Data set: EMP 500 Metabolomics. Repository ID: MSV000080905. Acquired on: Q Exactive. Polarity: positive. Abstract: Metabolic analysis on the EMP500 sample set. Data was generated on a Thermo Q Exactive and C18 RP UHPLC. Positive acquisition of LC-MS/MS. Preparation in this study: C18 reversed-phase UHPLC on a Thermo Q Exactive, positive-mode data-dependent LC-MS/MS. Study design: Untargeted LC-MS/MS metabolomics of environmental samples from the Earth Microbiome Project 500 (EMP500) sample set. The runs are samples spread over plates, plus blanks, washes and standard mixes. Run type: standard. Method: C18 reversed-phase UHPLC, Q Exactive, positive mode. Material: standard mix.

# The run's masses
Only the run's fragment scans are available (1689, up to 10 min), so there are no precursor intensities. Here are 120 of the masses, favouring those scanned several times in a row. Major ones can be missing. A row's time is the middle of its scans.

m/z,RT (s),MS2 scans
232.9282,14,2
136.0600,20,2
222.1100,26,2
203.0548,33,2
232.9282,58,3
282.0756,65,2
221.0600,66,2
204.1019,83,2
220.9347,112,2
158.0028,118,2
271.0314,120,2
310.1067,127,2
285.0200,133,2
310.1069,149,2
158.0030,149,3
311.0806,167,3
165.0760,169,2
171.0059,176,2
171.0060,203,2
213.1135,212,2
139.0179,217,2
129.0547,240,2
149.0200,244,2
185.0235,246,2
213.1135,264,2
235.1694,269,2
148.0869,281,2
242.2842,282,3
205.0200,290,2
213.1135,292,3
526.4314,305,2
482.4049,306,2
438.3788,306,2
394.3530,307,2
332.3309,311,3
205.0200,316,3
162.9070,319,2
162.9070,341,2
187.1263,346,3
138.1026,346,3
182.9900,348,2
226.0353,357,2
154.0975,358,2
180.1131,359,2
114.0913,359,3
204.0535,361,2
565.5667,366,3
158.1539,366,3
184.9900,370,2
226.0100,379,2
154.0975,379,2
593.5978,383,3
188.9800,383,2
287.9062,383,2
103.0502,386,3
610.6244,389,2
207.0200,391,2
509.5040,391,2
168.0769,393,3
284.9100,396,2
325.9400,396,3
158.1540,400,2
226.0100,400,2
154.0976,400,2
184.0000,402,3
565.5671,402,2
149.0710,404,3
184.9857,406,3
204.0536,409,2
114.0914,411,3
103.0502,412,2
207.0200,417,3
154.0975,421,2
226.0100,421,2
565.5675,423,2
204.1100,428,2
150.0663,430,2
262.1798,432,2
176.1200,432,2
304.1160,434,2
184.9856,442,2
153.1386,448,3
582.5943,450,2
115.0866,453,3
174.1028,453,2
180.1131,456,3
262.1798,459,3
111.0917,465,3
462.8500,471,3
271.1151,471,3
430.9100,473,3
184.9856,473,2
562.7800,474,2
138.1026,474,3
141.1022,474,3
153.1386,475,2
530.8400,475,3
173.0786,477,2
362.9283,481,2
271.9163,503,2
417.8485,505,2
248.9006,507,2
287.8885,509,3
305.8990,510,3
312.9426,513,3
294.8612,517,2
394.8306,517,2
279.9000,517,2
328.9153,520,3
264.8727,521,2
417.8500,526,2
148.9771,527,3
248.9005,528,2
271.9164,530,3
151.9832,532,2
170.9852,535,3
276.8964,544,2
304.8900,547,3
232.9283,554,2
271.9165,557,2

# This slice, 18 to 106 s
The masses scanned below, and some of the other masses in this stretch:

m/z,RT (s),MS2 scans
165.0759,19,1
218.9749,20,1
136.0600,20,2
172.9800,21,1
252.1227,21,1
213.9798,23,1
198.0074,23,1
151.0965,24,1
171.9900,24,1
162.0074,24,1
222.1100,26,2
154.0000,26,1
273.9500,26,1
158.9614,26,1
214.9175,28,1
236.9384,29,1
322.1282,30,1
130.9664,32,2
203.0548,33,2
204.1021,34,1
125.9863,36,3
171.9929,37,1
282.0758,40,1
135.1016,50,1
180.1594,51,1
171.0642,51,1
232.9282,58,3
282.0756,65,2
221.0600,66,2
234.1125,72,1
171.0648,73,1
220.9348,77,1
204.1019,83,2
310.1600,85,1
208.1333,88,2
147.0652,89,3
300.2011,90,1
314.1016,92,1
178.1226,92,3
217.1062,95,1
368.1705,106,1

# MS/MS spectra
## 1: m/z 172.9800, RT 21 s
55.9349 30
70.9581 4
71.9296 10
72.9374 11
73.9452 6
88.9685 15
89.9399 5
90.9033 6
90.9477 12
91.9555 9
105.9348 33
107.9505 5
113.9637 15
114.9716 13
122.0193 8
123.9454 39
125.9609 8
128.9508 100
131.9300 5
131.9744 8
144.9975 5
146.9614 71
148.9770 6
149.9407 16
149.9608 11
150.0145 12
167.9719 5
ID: Likely inorganic or metal-containing ion. (p = 0.80)

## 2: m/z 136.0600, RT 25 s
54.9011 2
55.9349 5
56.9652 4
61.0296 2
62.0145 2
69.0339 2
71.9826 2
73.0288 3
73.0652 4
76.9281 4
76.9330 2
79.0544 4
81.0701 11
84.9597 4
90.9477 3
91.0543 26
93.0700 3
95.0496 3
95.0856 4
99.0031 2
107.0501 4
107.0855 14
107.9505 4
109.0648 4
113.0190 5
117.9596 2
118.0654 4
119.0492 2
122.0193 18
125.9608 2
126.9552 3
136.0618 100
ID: Ion formula probably C4H10NO4+. This scan alone may not settle the call.

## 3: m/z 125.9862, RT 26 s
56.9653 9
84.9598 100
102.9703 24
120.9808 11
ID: Probably not a sample metabolite as such: calcium adduct ion, CaC3H4NO2+. (p = 0.65)

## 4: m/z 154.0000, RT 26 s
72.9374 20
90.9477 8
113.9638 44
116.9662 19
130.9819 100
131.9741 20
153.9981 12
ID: Likely inorganic or metal-containing ion. (p = 0.80)

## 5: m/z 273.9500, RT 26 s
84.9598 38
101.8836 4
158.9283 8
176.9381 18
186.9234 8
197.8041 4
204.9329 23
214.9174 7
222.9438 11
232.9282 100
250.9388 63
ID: Likely inorganic or metal-containing ion. (p = 0.80)

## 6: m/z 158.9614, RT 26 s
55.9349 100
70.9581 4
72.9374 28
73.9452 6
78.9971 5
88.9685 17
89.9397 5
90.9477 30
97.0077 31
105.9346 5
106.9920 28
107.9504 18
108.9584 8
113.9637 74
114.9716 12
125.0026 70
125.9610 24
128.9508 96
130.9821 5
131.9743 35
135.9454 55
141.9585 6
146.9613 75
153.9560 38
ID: Likely salt cluster ion. (p = 0.80)

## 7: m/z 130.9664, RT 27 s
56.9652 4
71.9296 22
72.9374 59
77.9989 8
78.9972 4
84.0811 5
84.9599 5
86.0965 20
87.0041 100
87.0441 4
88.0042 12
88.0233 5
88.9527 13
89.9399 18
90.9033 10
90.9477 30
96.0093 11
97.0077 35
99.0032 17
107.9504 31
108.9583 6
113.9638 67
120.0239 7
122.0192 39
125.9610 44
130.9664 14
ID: Probably not a sample metabolite as such: iron adduct ion, FeC2H5NO2+. (p = 0.97)

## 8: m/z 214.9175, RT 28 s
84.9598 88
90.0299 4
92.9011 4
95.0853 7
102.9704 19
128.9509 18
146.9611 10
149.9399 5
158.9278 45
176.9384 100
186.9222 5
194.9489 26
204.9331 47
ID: Likely inorganic or metal-containing ion. (p = 0.80)

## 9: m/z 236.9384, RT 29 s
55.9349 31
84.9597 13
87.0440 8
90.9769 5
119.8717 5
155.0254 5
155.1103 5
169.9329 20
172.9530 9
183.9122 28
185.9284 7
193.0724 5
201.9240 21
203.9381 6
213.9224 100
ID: Likely inorganic or metal-containing ion. (p = 0.80)

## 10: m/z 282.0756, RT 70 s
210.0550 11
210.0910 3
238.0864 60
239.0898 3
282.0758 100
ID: Ion C16H12NO4+, likely [M+H]+ of C16H11NO4; structure open. (p = 0.82).
Peak assignments: 210.0550 C13H8NO2+ | 210.0910 C14H12NO+ | 238.0864 C15H12NO2+ | 282.0758 precursor

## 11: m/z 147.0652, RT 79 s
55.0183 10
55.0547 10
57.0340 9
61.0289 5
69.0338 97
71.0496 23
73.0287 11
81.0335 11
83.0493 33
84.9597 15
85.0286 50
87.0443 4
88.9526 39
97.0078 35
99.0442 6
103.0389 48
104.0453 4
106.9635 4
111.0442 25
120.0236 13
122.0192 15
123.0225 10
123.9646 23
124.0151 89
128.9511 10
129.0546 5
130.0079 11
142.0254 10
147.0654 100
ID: Ion formula C6H11O4+; adduct and structure open. (p = 1.00).
Peak assignments: 55.0183 C3H3O+ | 55.0547 C4H7+ | 57.0340 C3H5O+ | 61.0289 C2H5O2+ | 69.0338 C4H5O+ | 71.0496 C4H7O+ | 73.0287 C3H5O2+ | 81.0335 C5H5O+ | 83.0493 C5H7O+ | 85.0286 C4H5O2+ | 87.0443 C4H7O2+ | 99.0442 C5H7O2+ | 103.0389 C4H7O3+ | 111.0442 C6H7O2+ | 129.0546 C6H9O3+ | 147.0654 precursor

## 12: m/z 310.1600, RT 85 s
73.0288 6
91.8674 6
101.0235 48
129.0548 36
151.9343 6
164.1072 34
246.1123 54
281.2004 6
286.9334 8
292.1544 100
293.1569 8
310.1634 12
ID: Low-mass fragments fit 164.1072 C10H14NO+, 129.0548 C6H9O3+, 101.0235 C4H5O3+, 73.0288 C3H5O2+. No confident formula. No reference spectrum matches.

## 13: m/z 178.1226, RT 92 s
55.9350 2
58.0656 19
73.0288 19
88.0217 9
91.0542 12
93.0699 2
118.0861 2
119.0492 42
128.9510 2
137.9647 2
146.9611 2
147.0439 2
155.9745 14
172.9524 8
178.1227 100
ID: Ion formula C11H16NO+; adduct and structure open. (p = 1.00).
Peak assignments: 58.0656 C3H8N+ | 91.0542 C7H7+ | 93.0699 C7H9+ | 119.0492 C8H7O+ | 178.1227 precursor
Possible structures for C11H16NO [M]+ (probability): trimethyl(phenacyl)azanium, C[N+](C)(C)CC(=O)c1ccccc1, p=0.40 | (2-formylphenyl)methyl-trimethylazanium, C[N+](C)(C)Cc1ccccc1C=O, p=0.14 | (3-formylphenyl)methyl-trimethylazanium, C[N+](C)(C)Cc1cccc(C=O)c1, p=0.10 | (4-formylphenyl)methyl-trimethylazanium, C[N+](C)(C)Cc1ccc(C=O)cc1, p=0.03 | not listed, p=0.33

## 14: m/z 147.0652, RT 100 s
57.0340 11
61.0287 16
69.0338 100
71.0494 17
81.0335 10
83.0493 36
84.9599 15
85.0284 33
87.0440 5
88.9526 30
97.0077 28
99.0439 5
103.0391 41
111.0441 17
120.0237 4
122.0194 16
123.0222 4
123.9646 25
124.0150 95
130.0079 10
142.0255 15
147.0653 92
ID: Ion formula C6H11O4+; adduct and structure open. (p = 1.00).
Peak assignments: 57.0340 C3H5O+ | 61.0287 C2H5O2+ | 69.0338 C4H5O+ | 71.0494 C4H7O+ | 81.0335 C5H5O+ | 83.0493 C5H7O+ | 85.0284 C4H5O2+ | 87.0440 C4H7O2+ | 99.0439 C5H7O2+ | 103.0391 C4H7O3+ | 111.0441 C6H7O2+ | 147.0653 precursor
Possible structures (probability): Isosorbide, OC1COC2C(O)COC12 as [M+H]+, p=0.21 | 1,5-anhydro-glucitol, OCC1OCC(O)C(O)C1O as [M+H-H2O]+, p=0.08 | Arabino-2-deoxyhexose, OCC1OC(O)CC(O)C1O as [M+H-H2O]+, p=0.07 | 2-[(1R)-1,2-dihydroxyethyl]oxolane-3,4-diol, OCC(O)C1OCC(O)C1O as [M+H-H2O]+, p=0.05 | 5-[(1R)-1,2-dihydroxyethyl]oxolane-2,4-diol, OCC(O)C1OC(O)CC1O as [M+H-H2O]+, p=0.03 | not listed, p=0.56

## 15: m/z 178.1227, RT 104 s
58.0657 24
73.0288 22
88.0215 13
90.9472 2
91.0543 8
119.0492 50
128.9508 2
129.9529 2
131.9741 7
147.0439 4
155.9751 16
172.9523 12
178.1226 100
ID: Ion formula C11H16NO+; adduct and structure open. (p = 1.00).
Peak assignments: 58.0657 C3H8N+ | 91.0543 C7H7+ | 119.0492 C8H7O+ | 178.1226 precursor
Possible structures for C11H16NO [M]+ (probability): trimethyl(phenacyl)azanium, C[N+](C)(C)CC(=O)c1ccccc1, p=0.40 | (2-formylphenyl)methyl-trimethylazanium, C[N+](C)(C)Cc1ccccc1C=O, p=0.14 | (3-formylphenyl)methyl-trimethylazanium, C[N+](C)(C)Cc1cccc(C=O)c1, p=0.10 | (4-formylphenyl)methyl-trimethylazanium, C[N+](C)(C)Cc1ccc(C=O)cc1, p=0.03 | not listed, p=0.33

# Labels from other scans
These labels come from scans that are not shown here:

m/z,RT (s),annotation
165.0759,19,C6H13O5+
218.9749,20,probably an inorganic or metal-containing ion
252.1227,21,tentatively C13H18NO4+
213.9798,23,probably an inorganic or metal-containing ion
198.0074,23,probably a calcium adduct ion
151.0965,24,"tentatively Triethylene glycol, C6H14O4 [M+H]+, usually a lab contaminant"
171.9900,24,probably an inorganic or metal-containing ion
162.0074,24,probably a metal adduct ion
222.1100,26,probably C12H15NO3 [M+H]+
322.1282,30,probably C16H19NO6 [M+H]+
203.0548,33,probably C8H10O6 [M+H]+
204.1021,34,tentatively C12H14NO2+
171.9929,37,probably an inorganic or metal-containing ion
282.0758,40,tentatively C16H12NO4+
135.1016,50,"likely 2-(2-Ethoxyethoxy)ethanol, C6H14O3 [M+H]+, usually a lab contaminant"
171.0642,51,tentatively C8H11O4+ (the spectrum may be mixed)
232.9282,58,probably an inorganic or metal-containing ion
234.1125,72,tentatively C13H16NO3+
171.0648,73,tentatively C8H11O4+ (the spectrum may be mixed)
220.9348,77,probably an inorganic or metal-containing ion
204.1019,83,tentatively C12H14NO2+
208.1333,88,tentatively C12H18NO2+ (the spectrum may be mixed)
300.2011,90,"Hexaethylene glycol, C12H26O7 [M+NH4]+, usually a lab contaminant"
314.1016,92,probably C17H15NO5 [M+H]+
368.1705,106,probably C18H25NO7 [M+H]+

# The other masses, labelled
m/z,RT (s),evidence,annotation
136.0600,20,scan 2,tentatively C4H10NO4+
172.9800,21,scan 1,probably an inorganic or metal-containing ion
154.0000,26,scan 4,probably an inorganic or metal-containing ion
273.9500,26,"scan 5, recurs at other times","probably an inorganic or metal-containing ion (perhaps background, or a peak's tail)"
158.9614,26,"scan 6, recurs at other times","probably a salt cluster ion (perhaps background, or a peak's tail)"
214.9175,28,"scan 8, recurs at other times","probably an inorganic or metal-containing ion (perhaps background, or a peak's tail)"
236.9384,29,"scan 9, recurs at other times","probably an inorganic or metal-containing ion (perhaps background, or a peak's tail)"
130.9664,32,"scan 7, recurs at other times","probably an iron adduct ion (perhaps background, or a peak's tail)"
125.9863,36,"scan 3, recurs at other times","probably a calcium adduct ion (perhaps background, or a peak's tail)"
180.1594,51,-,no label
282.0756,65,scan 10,probably C16H11NO4 [M+H]+
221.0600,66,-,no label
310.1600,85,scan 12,no label
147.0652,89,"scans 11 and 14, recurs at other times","C6H11O4+ (perhaps background, or a peak's tail)"
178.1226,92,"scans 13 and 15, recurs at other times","C11H16NO+ (perhaps background, or a peak's tail)"
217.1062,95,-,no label